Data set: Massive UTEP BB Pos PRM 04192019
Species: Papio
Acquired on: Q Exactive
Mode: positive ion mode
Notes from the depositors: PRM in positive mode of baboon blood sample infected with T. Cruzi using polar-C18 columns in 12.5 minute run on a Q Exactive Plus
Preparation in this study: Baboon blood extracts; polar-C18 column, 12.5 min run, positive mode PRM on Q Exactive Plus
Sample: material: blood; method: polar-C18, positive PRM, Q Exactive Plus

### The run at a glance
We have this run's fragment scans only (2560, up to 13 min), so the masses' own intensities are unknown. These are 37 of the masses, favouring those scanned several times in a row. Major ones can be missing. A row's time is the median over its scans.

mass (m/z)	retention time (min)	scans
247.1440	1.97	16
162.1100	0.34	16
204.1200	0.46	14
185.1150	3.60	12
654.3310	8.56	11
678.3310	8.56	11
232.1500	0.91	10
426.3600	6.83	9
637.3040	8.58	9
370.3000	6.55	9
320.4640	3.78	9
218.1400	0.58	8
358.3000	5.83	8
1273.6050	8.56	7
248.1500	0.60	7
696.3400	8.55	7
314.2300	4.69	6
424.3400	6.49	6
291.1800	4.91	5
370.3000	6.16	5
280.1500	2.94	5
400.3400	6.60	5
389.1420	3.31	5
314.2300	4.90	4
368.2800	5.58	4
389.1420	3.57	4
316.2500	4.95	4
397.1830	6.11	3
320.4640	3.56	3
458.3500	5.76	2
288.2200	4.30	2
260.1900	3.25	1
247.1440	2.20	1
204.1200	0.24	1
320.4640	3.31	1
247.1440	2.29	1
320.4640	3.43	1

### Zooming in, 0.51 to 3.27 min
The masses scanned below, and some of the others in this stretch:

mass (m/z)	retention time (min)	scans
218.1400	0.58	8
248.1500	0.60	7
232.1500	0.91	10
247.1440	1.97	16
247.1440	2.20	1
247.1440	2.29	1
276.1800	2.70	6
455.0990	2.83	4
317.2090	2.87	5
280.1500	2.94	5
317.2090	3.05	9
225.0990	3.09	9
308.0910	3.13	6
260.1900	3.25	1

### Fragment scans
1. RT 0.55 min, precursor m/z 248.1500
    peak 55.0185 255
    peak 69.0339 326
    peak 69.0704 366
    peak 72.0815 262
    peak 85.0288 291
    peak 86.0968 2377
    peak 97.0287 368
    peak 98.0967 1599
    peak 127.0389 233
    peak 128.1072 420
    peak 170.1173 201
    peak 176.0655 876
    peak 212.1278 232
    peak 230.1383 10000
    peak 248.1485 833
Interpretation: C11H22NO5+; most likely C11H21NO5 as [M+H]+. No structure assigned. (p = 0.98).
Peak formulas, by exact mass:
  86.0968 = C5H12N+
  98.0967 = C6H12N+
  128.1072 = C7H14NO+
  230.1383 = C11H20NO4+ (H2O lost)
  248.1485 = precursor
Candidates for C11H21NO5 [M+H]+, with the chance of each:
  OCC1OC(O)(CN2CCCCC2)C(O)C1O 0.12
  2-(hydroxymethyl)-6-piperidin-1-yloxane-3,4,5-triol, OCC1OC(N2CCCCC2)C(O)C(O)C1O 0.05
  none of these 0.83

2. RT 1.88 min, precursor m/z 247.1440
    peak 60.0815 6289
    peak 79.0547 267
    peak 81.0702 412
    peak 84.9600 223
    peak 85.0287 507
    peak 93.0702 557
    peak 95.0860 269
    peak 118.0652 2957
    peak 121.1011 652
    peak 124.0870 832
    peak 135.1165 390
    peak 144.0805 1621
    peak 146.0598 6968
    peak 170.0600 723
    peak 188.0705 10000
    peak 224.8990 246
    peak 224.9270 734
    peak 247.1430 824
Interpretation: Level 2: Hypaphorine | C14H18N2O2 | [M+H]+ | C[N+](C)(C)C(Cc1c[nH]c2ccccc12)C(=O)[O-]. Belongs to Organic acids and derivatives / Carboxylic acids and derivatives.
Peak formulas, by exact mass:
  60.0815 = C3H10N+ protonated trimethylamine
  118.0652 = C8H8N+ (piece *c1c[nH]c2ccccc12)
  144.0805 = C10H10N+
  146.0598 = C9H8NO+
  170.0600 = C11H8NO+
  188.0705 = C11H10NO2+ (C3H9N lost)
  247.1430 = precursor

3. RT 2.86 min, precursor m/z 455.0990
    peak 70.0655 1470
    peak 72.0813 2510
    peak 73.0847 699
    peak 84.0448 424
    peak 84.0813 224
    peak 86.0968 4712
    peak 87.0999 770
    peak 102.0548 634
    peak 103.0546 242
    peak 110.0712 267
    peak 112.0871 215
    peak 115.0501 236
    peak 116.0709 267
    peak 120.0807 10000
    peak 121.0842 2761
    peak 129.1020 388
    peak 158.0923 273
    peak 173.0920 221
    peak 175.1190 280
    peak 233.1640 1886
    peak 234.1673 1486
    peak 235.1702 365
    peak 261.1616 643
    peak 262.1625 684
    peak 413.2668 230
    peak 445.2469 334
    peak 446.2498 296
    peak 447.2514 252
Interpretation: Small ions: 102.0548 C4H8NO2+, 86.0968 C5H12N+, 72.0813 C4H10N+, 70.0655 C4H8N+.

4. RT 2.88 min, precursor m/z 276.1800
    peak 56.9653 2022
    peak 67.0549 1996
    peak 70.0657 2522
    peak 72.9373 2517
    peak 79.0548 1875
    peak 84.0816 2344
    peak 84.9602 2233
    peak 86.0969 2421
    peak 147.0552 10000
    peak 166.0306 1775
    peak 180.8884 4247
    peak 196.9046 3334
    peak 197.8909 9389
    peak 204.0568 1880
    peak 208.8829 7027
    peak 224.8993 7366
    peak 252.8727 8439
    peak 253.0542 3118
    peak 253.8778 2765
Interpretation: Ion formula C13H26NO5+; adduct and structure open. This scan alone may not settle the call.

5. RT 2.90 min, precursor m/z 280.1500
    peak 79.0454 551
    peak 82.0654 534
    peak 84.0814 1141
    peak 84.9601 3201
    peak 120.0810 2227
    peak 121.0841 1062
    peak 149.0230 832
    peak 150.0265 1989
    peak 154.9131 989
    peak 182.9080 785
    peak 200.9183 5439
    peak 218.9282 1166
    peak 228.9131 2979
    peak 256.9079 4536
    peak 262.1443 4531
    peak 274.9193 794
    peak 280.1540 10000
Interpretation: Reads as inorganic or metal-containing ion. This scan alone may not settle the call. (p = 0.78)

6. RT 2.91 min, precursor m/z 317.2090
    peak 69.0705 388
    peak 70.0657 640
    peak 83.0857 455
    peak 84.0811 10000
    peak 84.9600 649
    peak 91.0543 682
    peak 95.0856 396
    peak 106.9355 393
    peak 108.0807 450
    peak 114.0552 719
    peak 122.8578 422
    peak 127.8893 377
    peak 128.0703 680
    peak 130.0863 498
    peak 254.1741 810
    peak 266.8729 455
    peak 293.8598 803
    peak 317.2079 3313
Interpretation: Best ion formula, uncertain: C15H29N2O5+. (p = 0.83).
Peak formulas, by exact mass:
  70.0657 = C4H8N+
  83.0857 = C6H11+
  84.0811 = C5H10N+
  91.0543 = C7H7+
  108.0807 = C7H10N+
  114.0552 = C5H8NO2+
  128.0703 = C6H10NO2+
  130.0863 = C6H12NO2+
  254.1741 = C14H24NO3+ (CH5NO2 lost)
  317.2079 = precursor
Candidates for C15H28N2O5 [M+H]+, with the chance of each:
  9-[[(5S)-5-amino-5-carboxypentyl]amino]-9-oxononanoic acid, NC(CCCCNC(=O)CCCCCCCC(=O)O)C(=O)O 0.34
  9-[[(1S)-5-amino-1-carboxypentyl]amino]-9-oxononanoic acid, NCCCCC(NC(=O)CCCCCCCC(=O)O)C(=O)O (in silico) 0.08
  none of these 0.58

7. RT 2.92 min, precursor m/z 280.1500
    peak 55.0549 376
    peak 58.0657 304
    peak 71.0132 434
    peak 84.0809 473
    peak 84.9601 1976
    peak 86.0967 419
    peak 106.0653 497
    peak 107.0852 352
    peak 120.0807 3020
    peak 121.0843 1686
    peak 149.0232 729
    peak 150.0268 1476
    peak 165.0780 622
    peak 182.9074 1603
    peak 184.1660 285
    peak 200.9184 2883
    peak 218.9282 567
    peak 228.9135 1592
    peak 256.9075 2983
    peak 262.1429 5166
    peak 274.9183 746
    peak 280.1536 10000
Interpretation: Reads as inorganic or metal-containing ion. This scan alone may not settle the call. (p = 0.78)

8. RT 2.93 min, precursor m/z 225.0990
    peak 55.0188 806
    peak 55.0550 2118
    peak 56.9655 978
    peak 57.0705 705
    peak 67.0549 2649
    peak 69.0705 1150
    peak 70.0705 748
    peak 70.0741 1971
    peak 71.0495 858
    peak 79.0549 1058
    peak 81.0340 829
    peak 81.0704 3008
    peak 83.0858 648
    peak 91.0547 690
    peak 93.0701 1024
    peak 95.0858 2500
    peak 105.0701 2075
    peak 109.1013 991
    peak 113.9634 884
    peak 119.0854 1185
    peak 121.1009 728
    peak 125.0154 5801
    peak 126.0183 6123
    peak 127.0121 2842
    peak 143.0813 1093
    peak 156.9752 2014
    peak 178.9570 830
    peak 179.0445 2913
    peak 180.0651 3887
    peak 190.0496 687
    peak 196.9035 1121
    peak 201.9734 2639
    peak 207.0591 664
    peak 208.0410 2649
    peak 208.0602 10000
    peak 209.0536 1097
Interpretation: Small ions: 109.1013 C8H13+, 105.0701 C8H9+, 95.0858 C7H11+, 93.0701 C7H9+, 91.0547 C7H7+, 83.0858 C6H11+, 81.0704 C6H9+, 79.0549 C6H7+, 69.0705 C5H9+, 67.0549 C5H7+, 57.0705 C4H9+, 55.0550 C4H7+, 55.0188 C3H3O+.

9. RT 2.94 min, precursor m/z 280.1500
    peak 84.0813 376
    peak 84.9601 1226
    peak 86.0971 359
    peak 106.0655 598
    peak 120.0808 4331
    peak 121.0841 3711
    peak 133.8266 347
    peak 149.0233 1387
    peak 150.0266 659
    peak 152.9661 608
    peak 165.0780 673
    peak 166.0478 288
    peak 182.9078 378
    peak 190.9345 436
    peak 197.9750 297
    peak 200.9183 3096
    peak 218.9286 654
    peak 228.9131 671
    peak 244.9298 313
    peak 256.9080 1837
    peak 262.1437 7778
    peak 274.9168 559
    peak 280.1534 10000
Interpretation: Reads as inorganic or metal-containing ion. This scan alone may not settle the call. (p = 0.78)

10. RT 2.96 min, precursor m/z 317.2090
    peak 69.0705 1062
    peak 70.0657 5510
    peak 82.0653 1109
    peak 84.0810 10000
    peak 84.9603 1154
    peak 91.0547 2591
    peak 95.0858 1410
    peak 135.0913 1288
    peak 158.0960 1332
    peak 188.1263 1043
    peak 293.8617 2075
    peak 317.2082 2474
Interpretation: Best ion formula, uncertain: C15H29N2O5+. This scan alone may not settle the call. (p = 0.79).
Peak formulas, by exact mass:
  69.0705 = C5H9+
  70.0657 = C4H8N+
  82.0653 = C5H8N+
  84.0810 = C5H10N+
  91.0547 = C7H7+
  95.0858 = C7H11+
  135.0913 = C8H11N2+
  158.0960 = C11H12N+
  317.2082 = precursor
Candidates for C15H28N2O5 [M+H]+, with the chance of each:
  9-[[(5S)-5-amino-5-carboxypentyl]amino]-9-oxononanoic acid, NC(CCCCNC(=O)CCCCCCCC(=O)O)C(=O)O 0.25
  9-[[(1S)-5-amino-1-carboxypentyl]amino]-9-oxononanoic acid, NCCCCC(NC(=O)CCCCCCCC(=O)O)C(=O)O (in silico) 0.06
  none of these 0.69

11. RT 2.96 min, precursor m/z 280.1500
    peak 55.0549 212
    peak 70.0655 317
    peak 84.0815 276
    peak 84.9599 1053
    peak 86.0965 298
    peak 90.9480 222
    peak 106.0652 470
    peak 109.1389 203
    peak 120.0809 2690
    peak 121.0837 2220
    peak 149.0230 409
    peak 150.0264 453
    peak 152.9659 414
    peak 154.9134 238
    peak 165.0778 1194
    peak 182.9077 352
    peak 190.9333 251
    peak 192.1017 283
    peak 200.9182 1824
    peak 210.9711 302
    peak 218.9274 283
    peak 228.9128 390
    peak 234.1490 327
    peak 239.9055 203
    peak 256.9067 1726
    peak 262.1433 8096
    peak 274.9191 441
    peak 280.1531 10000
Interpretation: Reads as inorganic or metal-containing ion. This scan alone may not settle the call. (p = 0.78)

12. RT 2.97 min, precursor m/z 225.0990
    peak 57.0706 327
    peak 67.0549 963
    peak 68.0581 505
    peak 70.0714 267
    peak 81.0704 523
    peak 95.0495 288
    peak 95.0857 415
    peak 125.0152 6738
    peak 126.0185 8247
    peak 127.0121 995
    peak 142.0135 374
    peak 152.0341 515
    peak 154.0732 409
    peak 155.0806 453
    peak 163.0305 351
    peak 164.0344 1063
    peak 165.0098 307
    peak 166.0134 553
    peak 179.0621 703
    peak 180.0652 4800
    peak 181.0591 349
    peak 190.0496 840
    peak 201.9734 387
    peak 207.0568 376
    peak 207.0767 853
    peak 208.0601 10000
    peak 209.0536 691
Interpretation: Small ions: 81.0704 C6H9+, 67.0549 C5H7+.

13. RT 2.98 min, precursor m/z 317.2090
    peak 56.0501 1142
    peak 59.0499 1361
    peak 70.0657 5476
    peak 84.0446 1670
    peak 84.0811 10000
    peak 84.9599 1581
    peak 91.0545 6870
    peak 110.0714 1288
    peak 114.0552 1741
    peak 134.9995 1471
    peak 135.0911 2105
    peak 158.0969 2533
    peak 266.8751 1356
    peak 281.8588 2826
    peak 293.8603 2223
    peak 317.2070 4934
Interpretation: Best ion formula, uncertain: C15H29N2O5+. This scan alone may not settle the call. (p = 0.79).
Peak formulas, by exact mass:
  56.0501 = C3H6N+
  59.0499 = C3H7O+
  70.0657 = C4H8N+
  84.0446 = C4H6NO+
  84.0811 = C5H10N+
  91.0545 = C7H7+
  114.0552 = C5H8NO2+
  135.0911 = C8H11N2+
  158.0969 = C11H12N+
  317.2070 = precursor
Candidates for C15H28N2O5 [M+H]+, with the chance of each:
  9-[[(5S)-5-amino-5-carboxypentyl]amino]-9-oxononanoic acid, NC(CCCCNC(=O)CCCCCCCC(=O)O)C(=O)O 0.25
  9-[[(1S)-5-amino-1-carboxypentyl]amino]-9-oxononanoic acid, NCCCCC(NC(=O)CCCCCCCC(=O)O)C(=O)O (in silico) 0.06
  none of these 0.69

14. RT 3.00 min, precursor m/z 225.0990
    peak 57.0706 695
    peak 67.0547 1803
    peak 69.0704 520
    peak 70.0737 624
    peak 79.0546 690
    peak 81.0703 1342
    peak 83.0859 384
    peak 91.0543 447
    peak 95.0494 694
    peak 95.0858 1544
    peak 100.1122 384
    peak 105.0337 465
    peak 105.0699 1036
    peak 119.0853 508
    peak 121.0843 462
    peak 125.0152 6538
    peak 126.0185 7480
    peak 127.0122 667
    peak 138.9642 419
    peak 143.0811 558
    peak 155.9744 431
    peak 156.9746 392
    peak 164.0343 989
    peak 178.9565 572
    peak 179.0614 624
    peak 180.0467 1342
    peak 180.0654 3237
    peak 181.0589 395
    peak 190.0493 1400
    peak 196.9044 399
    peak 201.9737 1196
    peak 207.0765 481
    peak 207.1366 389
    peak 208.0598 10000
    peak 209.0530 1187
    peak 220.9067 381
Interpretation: Small ions: 105.0699 C8H9+, 95.0858 C7H11+, 81.0703 C6H9+, 79.0546 C6H7+, 69.0704 C5H9+, 67.0547 C5H7+, 57.0706 C4H9+.

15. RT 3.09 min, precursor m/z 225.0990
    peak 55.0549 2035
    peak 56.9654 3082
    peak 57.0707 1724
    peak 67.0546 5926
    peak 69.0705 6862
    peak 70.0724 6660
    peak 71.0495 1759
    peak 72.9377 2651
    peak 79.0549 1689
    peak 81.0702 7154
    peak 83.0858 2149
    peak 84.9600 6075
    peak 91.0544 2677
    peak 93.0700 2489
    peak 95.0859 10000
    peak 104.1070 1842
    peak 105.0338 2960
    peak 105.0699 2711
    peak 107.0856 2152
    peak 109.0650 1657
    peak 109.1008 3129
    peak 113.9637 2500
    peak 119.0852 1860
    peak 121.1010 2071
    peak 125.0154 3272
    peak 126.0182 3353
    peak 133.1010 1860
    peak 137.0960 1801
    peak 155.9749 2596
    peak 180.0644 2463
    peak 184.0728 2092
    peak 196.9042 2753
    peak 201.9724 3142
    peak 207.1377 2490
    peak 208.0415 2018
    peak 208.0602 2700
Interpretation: Small ions: 104.1070 C5H14NO+, 95.0859 C7H11+, 93.0700 C7H9+, 91.0544 C7H7+, 83.0858 C6H11+, 81.0702 C6H9+, 79.0549 C6H7+, 69.0705 C5H9+, 67.0546 C5H7+, 57.0707 C4H9+, 55.0549 C4H7+.

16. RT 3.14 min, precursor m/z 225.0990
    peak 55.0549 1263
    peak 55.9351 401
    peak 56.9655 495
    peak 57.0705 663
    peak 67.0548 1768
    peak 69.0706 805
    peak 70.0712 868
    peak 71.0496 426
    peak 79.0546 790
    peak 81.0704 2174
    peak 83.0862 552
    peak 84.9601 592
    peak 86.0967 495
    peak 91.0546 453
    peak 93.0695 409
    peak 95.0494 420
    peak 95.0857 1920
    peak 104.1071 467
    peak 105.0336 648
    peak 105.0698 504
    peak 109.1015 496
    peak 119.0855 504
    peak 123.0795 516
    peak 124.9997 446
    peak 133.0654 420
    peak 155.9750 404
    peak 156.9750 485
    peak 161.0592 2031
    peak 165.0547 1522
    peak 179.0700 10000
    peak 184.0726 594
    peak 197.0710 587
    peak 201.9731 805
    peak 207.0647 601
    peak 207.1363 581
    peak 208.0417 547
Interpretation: Likely calcium adduct ion: CaC5H19N3O4+. (p = 0.58)

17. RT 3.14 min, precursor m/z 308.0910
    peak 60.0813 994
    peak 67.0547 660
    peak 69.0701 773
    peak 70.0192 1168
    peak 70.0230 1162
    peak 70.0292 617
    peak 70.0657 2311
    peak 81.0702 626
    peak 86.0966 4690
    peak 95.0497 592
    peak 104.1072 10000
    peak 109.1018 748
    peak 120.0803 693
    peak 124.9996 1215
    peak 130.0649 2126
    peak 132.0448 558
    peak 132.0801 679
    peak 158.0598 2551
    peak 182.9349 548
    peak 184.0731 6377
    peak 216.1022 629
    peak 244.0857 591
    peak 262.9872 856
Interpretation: Tentative formulas, best first: C18H14NO4+, score 0.52; C10H18N3O6S+, score 0.17. Assuming C18H14NO4+: peaks explained: 158.0598 C10H8NO+, 132.0448 C8H6NO+, 130.0649 C9H8N+, 95.0497 C6H7O+, 70.0292 C3H4NO+, 67.0547 C5H7+.

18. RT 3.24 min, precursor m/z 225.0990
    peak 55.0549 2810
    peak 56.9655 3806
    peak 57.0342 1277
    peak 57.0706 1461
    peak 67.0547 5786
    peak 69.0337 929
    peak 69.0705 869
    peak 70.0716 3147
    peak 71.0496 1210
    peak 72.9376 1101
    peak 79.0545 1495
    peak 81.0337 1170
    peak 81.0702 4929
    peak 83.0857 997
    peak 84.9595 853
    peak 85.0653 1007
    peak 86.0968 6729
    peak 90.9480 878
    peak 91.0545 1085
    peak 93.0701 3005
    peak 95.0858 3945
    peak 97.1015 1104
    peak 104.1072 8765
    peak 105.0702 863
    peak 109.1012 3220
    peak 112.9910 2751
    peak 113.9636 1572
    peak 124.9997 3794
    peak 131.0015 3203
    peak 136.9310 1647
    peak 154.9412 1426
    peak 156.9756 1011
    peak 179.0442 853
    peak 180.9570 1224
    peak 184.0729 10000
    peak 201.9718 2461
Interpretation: Small ions: 105.0702 C8H9+, 104.1072 C5H14NO+, 95.0858 C7H11+, 93.0701 C7H9+, 91.0545 C7H7+, 86.0968 C5H12N+, 83.0857 C6H11+, 81.0702 C6H9+, 79.0545 C6H7+, 69.0705 C5H9+, 67.0547 C5H7+, 57.0706 C4H9+, 57.0342 C3H5O+, 55.0549 C4H7+.

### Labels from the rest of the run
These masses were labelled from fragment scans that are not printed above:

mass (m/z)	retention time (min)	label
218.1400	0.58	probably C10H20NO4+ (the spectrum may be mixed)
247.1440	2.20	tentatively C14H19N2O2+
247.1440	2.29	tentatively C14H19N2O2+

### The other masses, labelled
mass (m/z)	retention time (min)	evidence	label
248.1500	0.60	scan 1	probably C11H21NO5 [M+H]+
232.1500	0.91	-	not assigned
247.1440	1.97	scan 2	putatively Hypaphorine, C14H18N2O2 [M+H]+
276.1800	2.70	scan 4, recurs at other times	probably C13H26NO5+ (perhaps background, or a peak's tail)
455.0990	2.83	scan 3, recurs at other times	not assigned (perhaps background, or a peak's tail)
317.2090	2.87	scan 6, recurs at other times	tentatively C15H29N2O5+ (perhaps background, or a peak's tail)
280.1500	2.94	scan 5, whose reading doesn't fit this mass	not assigned
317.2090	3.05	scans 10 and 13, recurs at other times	tentatively C15H29N2O5+ (perhaps background, or a peak's tail)
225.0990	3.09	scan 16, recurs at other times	probably a calcium adduct ion (perhaps background, or a peak's tail)
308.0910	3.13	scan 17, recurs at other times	not assigned (perhaps background, or a peak's tail)
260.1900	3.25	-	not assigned